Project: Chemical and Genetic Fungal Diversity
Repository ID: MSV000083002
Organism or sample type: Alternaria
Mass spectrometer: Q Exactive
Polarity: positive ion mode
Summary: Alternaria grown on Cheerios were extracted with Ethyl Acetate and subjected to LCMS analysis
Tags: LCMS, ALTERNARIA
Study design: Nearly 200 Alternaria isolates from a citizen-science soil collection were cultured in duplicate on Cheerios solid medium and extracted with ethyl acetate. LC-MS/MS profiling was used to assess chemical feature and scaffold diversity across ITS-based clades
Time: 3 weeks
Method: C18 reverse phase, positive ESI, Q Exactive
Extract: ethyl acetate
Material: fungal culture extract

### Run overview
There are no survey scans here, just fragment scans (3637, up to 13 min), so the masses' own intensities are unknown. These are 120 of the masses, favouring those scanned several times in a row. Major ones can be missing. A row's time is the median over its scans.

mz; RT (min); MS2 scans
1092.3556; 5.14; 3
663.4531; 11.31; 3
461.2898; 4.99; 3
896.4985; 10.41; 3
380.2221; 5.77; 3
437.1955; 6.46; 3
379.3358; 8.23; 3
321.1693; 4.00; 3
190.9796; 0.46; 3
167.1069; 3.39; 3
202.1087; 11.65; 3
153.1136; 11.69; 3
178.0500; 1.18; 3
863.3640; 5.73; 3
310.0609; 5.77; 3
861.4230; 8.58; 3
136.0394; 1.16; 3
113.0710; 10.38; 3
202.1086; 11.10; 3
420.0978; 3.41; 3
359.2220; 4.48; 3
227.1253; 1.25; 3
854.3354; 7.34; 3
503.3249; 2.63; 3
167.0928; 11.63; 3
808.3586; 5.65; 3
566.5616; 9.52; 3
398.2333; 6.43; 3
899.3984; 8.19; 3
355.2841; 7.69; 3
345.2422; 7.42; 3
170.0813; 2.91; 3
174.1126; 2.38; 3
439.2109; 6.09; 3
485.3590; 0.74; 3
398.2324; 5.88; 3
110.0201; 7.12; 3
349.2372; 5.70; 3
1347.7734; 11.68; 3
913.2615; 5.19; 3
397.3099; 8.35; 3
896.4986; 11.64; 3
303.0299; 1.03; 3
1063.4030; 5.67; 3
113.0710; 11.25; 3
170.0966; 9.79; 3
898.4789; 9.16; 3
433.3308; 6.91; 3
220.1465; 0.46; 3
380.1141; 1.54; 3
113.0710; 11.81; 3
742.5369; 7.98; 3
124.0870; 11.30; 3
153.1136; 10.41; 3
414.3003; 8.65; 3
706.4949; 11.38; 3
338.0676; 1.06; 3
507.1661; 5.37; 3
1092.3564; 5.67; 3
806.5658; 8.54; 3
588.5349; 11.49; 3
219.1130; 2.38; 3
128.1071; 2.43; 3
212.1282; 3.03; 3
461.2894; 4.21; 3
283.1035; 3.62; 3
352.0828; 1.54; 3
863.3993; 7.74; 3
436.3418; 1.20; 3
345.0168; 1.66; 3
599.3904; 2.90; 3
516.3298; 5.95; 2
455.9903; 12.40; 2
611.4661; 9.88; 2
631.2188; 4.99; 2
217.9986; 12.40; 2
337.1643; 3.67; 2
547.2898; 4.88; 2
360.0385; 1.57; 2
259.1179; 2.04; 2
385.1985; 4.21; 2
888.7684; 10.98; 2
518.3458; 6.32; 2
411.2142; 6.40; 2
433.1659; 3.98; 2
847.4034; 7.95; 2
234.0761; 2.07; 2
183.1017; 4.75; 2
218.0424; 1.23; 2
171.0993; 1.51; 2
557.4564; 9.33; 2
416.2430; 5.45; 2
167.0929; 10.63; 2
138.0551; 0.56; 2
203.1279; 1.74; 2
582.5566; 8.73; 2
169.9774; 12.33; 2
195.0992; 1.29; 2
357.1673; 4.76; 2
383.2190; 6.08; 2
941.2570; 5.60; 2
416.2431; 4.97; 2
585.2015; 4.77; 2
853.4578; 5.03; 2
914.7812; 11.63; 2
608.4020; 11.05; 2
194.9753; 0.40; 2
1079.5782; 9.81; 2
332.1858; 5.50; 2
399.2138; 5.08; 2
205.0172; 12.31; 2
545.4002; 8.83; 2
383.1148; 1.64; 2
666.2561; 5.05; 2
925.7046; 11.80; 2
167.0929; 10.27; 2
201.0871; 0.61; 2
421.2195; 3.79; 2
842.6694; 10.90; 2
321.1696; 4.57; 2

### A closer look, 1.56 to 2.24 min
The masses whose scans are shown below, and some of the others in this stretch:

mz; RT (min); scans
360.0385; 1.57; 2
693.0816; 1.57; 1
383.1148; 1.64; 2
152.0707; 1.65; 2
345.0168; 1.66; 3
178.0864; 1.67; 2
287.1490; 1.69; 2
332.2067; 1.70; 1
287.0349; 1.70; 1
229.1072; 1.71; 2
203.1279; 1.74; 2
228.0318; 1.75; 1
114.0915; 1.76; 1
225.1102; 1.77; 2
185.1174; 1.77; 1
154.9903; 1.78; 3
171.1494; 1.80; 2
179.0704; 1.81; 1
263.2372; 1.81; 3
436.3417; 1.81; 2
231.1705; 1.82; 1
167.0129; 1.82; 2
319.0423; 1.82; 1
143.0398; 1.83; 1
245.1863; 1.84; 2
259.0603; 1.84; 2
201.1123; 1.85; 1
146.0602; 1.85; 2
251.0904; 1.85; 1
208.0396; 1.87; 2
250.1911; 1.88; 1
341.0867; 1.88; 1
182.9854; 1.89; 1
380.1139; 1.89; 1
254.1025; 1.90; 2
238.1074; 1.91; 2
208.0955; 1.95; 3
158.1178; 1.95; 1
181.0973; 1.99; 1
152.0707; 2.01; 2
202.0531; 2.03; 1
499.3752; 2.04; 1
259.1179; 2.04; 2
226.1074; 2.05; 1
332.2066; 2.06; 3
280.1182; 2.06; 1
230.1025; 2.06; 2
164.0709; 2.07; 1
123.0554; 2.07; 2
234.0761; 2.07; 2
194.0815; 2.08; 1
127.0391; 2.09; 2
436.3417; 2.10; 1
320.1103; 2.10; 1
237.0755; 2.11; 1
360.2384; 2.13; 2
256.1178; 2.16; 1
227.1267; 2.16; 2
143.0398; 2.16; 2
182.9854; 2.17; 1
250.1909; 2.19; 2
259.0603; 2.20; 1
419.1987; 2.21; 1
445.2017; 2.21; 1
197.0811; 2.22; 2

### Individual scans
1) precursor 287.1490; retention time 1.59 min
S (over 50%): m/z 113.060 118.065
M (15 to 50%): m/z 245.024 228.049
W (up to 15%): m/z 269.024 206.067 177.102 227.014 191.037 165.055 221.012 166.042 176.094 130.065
[M+H]+ of C14H22O6; best candidate, uncertain: C=C(C)C(=O)OCCOCCOCCOC(=O)C(=C)C.

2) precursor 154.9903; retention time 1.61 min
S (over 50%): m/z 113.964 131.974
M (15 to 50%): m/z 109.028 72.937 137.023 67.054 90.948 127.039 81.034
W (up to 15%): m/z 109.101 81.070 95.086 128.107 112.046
Reads as iron adduct ion (FeC4H7N2O+). Estimated probability 0.93.

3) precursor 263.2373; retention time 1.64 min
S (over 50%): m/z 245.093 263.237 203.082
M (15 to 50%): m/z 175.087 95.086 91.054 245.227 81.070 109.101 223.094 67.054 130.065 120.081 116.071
Neutral losses: H2O to 245.227. Fragments with one fitting formula: 109.101 C8H13+, 95.086 C7H11+, 91.054 C7H7+, 81.070 C6H9+, 67.054 C5H7+.

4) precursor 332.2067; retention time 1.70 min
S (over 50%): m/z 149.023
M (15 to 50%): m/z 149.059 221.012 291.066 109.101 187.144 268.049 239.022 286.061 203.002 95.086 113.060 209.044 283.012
Ion C16H30NO6+, likely [M+NH4]+ of C16H26O6; structure open. This scan alone may not settle the call. Estimated probability 0.72.
Peak formulas, by exact mass:
149.059 = C9H9O2+
149.023 = C8H5O3+
113.060 = C6H9O2+
109.101 = C8H13+
95.086 = C7H11+

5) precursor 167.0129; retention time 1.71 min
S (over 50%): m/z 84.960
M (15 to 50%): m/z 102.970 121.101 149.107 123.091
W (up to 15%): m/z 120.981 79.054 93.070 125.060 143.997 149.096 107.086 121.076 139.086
Reads as calcium adduct ion (CaC5H7N2O2+). This scan alone may not settle the call. Estimated probability 0.87.

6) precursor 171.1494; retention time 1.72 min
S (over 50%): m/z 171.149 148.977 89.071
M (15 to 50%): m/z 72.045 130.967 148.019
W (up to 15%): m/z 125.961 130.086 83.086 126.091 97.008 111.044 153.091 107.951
Tentative composition C9H19N2O+.

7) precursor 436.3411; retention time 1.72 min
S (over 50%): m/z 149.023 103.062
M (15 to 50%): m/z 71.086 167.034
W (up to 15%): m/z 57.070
Ion C26H46NO4+, likely [M+NH4]+ of C26H42O4; structure open. Estimated probability 0.82. Likely class: Benzene and substituted derivatives.
Peak formulas, by exact mass:
167.034 = C8H7O4+
149.023 = C8H5O3+
71.086 = C5H11+
57.070 = C4H9+
Ranked candidates for C26H42O4 [M+NH4]+:
Dinonyl phthalate, CCCCCCCCCOC(=O)c1ccccc1C(=O)OCCCCCCCCC, p=0.13
Di(2,6-dimethyl-4-heptyl) phthalate, CC(C)CC(CC(C)C)OC(=O)c1ccccc1C(=O)OC(CC(C)C)CC(C)C, p=0.04
something else, p=0.83

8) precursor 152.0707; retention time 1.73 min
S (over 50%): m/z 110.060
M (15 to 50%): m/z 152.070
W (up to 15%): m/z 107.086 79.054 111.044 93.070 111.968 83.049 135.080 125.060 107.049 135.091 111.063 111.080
[M+H]+ of C8H9NO2; best candidate, uncertain: Acetaminophen, CC(=O)Nc1ccc(O)cc1. Estimated probability 0.51.
Peak formulas, by exact mass:
152.070 = C8H10NO2+ precursor
125.060 = C7H9O2+ (HCN lost)
111.044 = C6H7O2+ (C2H3N lost)
110.060 = C6H8NO+ (C2H2O lost)
107.049 = C7H7O+ (CH3NO lost)
93.070 = C7H9+ (CHNO2 lost)
83.049 = C5H7O+ (C3H3NO lost)
79.054 = C6H7+ (C2H3NO2 lost)
Ranked candidates for C8H9NO2 [M+H]+:
Acetaminophen, CC(=O)Nc1ccc(O)cc1, p=0.51
3-Acetamidophenol, CC(=O)Nc1cccc(O)c1, p=0.13
N-(6-oxocyclohexa-1,4-dien-1-yl)acetamide, CC(=O)NC1=CCC=CC1=O, p=0.03
something else, p=0.33

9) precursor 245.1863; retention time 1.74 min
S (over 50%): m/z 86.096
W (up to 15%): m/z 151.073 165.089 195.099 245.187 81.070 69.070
Ion C12H25N2O3+, likely [M+H]+ of C12H24N2O3; structure open. Estimated probability 0.96. Likely class: Carboxylic acids and derivatives.
Peak formulas, by exact mass:
245.187 = C12H25N2O3+ precursor
86.096 = C5H12N+
81.070 = C6H9+
69.070 = C5H9+
Ranked candidates for C12H24N2O3 [M+H]+:
Isoleucylisoleucine, CCC(C)C(N)C(=O)NC(C(=O)O)C(C)CC, p=0.09
H-Leu-Ile-OH, CCC(C)C(NC(=O)C(N)CC(C)C)C(=O)O, p=0.08
Leucylleucine, CC(C)CC(N)C(=O)NC(CC(C)C)C(=O)O, p=0.07
H-Ile-Leu-OH, CCC(C)C(N)C(=O)NC(CC(C)C)C(=O)O, p=0.05
something else, p=0.71

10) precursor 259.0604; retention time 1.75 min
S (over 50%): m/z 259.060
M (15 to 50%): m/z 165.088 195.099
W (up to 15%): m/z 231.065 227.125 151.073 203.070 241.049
Composition C14H11O5+; not identified further. This scan alone may not settle the call.

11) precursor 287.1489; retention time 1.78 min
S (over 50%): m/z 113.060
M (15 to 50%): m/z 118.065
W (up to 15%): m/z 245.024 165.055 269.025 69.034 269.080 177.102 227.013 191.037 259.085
[M+H]+ of C14H22O6; best candidate, uncertain: C=C(C)C(=O)OCCOCCOCCOC(=O)C(=C)C. Estimated probability 0.62.
Peak formulas, by exact mass:
113.060 = C6H9O2+
69.034 = C4H5O+
Ranked candidates for C14H22O6 [M+H]+:
C=C(C)C(=O)OCCOCCOCCOC(=O)C(=C)C, p=0.62
something else, p=0.38

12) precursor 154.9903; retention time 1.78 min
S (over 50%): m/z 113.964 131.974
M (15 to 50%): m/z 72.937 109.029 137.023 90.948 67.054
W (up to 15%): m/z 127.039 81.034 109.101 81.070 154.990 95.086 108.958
Reads as iron adduct ion (FeC4H7N2O+). Estimated probability 0.93.

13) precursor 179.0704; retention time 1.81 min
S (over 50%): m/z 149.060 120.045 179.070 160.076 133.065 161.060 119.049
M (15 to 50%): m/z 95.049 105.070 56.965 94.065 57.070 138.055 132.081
Ion C10H11O3+, likely [M+H]+ of C10H10O3; structure open. Estimated probability 0.85.
Peak formulas, by exact mass:
179.070 = C10H11O3+ precursor
161.060 = C10H9O2+ (H2O lost)
149.060 = C9H9O2+ (CH2O lost)
133.065 = C9H9O+ (CH2O2 lost)
119.049 = C8H7O+ (C2H4O2 lost)
105.070 = C8H9+ (C2H2O3 lost)
95.049 = C6H7O+ (C4H4O2 lost)

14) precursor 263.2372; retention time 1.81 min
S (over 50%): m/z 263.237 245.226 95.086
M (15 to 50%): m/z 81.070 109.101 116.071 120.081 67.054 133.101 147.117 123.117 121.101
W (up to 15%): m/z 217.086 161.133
Neutral losses: H2O to 245.226. Fragments with one fitting formula: 161.133 C12H17+, 147.117 C11H15+, 133.101 C10H13+, 123.117 C9H15+, 121.101 C9H13+, 109.101 C8H13+, 95.086 C7H11+, 81.070 C6H9+, 67.054 C5H7+.

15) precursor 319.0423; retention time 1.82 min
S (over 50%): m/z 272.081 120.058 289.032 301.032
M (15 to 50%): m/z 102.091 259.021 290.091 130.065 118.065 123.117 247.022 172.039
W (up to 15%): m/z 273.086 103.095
Tentative composition C13H12NaO8+. This scan alone may not settle the call. Some main peaks are unassigned, so the spectrum may be mixed.

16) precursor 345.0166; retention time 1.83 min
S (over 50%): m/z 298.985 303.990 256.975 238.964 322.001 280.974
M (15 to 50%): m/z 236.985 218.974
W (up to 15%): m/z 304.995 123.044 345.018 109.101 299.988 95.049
Likely inorganic or metal-containing ion. Estimated probability 0.80.

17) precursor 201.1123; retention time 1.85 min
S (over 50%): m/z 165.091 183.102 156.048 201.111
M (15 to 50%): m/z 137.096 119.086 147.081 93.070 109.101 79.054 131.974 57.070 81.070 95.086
Neutral losses: H2O to 183.102, 2 H2O to 165.091, 3 H2O to 147.081, CH2O2 + H2O to 137.096. Fragments with one fitting formula: 137.096 C9H13O+, 109.101 C8H13+, 95.086 C7H11+, 93.070 C7H9+, 81.070 C6H9+, 79.054 C6H7+, 57.070 C4H9+.

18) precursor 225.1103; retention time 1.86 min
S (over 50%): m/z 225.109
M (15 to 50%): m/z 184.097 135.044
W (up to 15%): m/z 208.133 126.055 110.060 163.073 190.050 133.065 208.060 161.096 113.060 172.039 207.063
Tentative composition C10H18NaO4+. This scan alone may not settle the call.

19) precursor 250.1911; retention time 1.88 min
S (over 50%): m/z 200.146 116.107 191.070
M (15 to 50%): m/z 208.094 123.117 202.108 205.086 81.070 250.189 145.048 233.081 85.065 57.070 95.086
Fragments with one fitting formula: 123.117 C9H15+, 116.107 C6H14NO+, 95.086 C7H11+, 85.065 C5H9O+, 81.070 C6H9+, 57.070 C4H9+.

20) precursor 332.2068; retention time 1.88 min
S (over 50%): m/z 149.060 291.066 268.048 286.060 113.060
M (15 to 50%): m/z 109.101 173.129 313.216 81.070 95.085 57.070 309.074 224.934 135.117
Tentative composition C16H30NO6+. This scan alone may not settle the call.

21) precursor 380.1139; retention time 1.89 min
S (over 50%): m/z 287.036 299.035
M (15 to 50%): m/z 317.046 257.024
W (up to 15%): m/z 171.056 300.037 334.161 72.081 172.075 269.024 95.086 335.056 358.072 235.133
Candidate ion formulas, none certain: C19H20ClN3NaO2+ 0.21. Fragments with one fitting formula: 95.086 C7H11+, 72.081 C4H10N+.

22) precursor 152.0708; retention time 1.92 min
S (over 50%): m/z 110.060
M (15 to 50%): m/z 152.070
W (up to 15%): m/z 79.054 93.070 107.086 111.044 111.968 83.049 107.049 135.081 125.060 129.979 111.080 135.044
[M+H]+ of C8H9NO2; best candidate, uncertain: Acetaminophen, CC(=O)Nc1ccc(O)cc1. Estimated probability 0.51.
Peak formulas, by exact mass:
152.070 = C8H10NO2+ precursor
135.044 = C8H7O2+ (NH3 lost)
125.060 = C7H9O2+ (HCN lost)
111.044 = C6H7O2+ (C2H3N lost)
110.060 = C6H8NO+ (C2H2O lost)
107.049 = C7H7O+ (CH3NO lost)
93.070 = C7H9+ (CHNO2 lost)
83.049 = C5H7O+ (C3H3NO lost)
79.054 = C6H7+ (C2H3NO2 lost)
Ranked candidates for C8H9NO2 [M+H]+:
Acetaminophen, CC(=O)Nc1ccc(O)cc1, p=0.51
3-Acetamidophenol, CC(=O)Nc1cccc(O)c1, p=0.13
N-(6-oxocyclohexa-1,4-dien-1-yl)acetamide, CC(=O)NC1=CCC=CC1=O, p=0.03
something else, p=0.33

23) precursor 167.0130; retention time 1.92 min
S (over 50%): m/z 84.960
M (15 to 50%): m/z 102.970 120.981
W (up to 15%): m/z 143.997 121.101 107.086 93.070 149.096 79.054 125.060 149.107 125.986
Likely inorganic or metal-containing ion. Estimated probability 0.80.

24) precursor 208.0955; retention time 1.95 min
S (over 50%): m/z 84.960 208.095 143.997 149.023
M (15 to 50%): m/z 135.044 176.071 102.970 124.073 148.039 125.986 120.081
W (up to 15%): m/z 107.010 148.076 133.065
Neutral losses: C2H4O2 to 148.076. Fragments with one fitting formula: 120.081 C8H10N+.

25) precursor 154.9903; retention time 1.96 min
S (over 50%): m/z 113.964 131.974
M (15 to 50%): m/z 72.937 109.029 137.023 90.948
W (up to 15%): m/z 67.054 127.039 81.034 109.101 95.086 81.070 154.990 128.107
Reads as iron adduct ion (FeC4H7N2O+). Estimated probability 0.93.

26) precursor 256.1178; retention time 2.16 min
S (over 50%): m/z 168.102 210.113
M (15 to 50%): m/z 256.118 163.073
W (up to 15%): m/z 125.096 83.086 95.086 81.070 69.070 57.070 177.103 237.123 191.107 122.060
Tentative composition C12H18NO5+. Estimated probability 0.81.
Peak formulas, by exact mass:
256.118 = C12H18NO5+ precursor
210.113 = C11H16NO3+ (CH2O2 lost)
168.102 = C9H14NO2+ (C3H4O3 lost)
125.096 = C8H13O+
122.060 = C7H8NO+
95.086 = C7H11+
83.086 = C6H11+
81.070 = C6H9+
69.070 = C5H9+
57.070 = C4H9+

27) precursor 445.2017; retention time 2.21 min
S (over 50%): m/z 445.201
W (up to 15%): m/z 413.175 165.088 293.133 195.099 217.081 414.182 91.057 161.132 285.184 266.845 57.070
Neutral losses: CH4O to 413.175. Fragments with one fitting formula: 161.132 C12H17+, 57.070 C4H9+.

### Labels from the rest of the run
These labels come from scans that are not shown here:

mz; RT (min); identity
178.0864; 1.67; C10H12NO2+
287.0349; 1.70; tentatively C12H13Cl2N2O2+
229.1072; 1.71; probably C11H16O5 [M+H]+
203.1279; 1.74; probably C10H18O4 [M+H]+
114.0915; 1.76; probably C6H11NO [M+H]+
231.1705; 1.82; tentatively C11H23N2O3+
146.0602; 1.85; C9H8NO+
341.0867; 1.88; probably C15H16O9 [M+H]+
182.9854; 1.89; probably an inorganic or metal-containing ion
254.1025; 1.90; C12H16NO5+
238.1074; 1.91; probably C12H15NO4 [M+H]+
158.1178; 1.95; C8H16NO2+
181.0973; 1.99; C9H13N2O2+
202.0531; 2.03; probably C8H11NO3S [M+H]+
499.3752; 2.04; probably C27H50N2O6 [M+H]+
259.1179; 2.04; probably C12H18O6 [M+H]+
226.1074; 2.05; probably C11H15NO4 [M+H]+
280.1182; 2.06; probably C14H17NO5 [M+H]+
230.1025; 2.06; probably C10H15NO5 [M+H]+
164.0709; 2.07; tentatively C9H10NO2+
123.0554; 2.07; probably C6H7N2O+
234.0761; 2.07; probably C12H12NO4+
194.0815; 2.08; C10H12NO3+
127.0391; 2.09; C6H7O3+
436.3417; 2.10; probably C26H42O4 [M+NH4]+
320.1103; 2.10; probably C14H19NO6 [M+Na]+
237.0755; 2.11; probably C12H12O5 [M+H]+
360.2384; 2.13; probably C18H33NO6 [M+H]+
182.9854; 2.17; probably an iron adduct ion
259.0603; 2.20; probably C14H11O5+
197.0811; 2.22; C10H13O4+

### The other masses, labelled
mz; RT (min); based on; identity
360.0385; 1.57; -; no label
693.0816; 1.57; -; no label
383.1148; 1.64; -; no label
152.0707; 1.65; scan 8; tentatively Acetaminophen, C8H9NO2 [M+H]+
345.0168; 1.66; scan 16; probably an inorganic or metal-containing ion
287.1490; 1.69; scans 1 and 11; tentatively C=C(C)C(=O)OCCOCCOCCOC(=O)C(=C)C, C14H22O6 [M+H]+, usually a lab contaminant
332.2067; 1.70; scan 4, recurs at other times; probably C16H26O6 [M+NH4]+ (perhaps background, or a peak's tail)
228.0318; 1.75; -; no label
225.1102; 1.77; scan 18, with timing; probably [M+Na]+ of the molecule that gives 203.1279 (C10H18O4)
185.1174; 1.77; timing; probably [M+H-H2O]+ of the molecule that gives 203.1279 (C10H18O4)
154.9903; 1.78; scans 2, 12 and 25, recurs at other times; probably an iron adduct ion (perhaps background, or a peak's tail)
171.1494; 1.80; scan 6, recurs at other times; tentatively C9H19N2O+ (perhaps background, or a peak's tail)
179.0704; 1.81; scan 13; probably C10H10O3 [M+H]+
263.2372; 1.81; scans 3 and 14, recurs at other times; no label (perhaps background, or a peak's tail)
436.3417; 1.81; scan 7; probably C26H42O4 [M+NH4]+
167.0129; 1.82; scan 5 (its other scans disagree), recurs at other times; probably a calcium adduct ion (perhaps background, or a peak's tail)
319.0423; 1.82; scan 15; tentatively C13H12NaO8+ (the spectrum may be mixed)
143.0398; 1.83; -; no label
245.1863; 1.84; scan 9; probably C12H24N2O3 [M+H]+
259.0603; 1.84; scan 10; probably C14H11O5+
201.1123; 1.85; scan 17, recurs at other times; no label (perhaps background, or a peak's tail)
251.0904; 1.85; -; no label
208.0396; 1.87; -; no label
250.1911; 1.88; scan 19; no label
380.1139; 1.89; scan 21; no label
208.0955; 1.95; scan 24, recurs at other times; no label (perhaps background, or a peak's tail)
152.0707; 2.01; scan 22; tentatively Acetaminophen, C8H9NO2 [M+H]+
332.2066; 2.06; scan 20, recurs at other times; tentatively C16H30NO6+ (perhaps background, or a peak's tail)
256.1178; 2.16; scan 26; tentatively C12H18NO5+
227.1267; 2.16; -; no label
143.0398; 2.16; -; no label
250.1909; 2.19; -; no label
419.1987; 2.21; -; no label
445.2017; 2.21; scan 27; no label

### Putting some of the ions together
- At 1.74 min, 3 masses probably come from one molecule, C10H18O4: 203.1279 [M+H]+, 225.1102 [M+Na]+ and 185.1174 [M+H-H2O]+.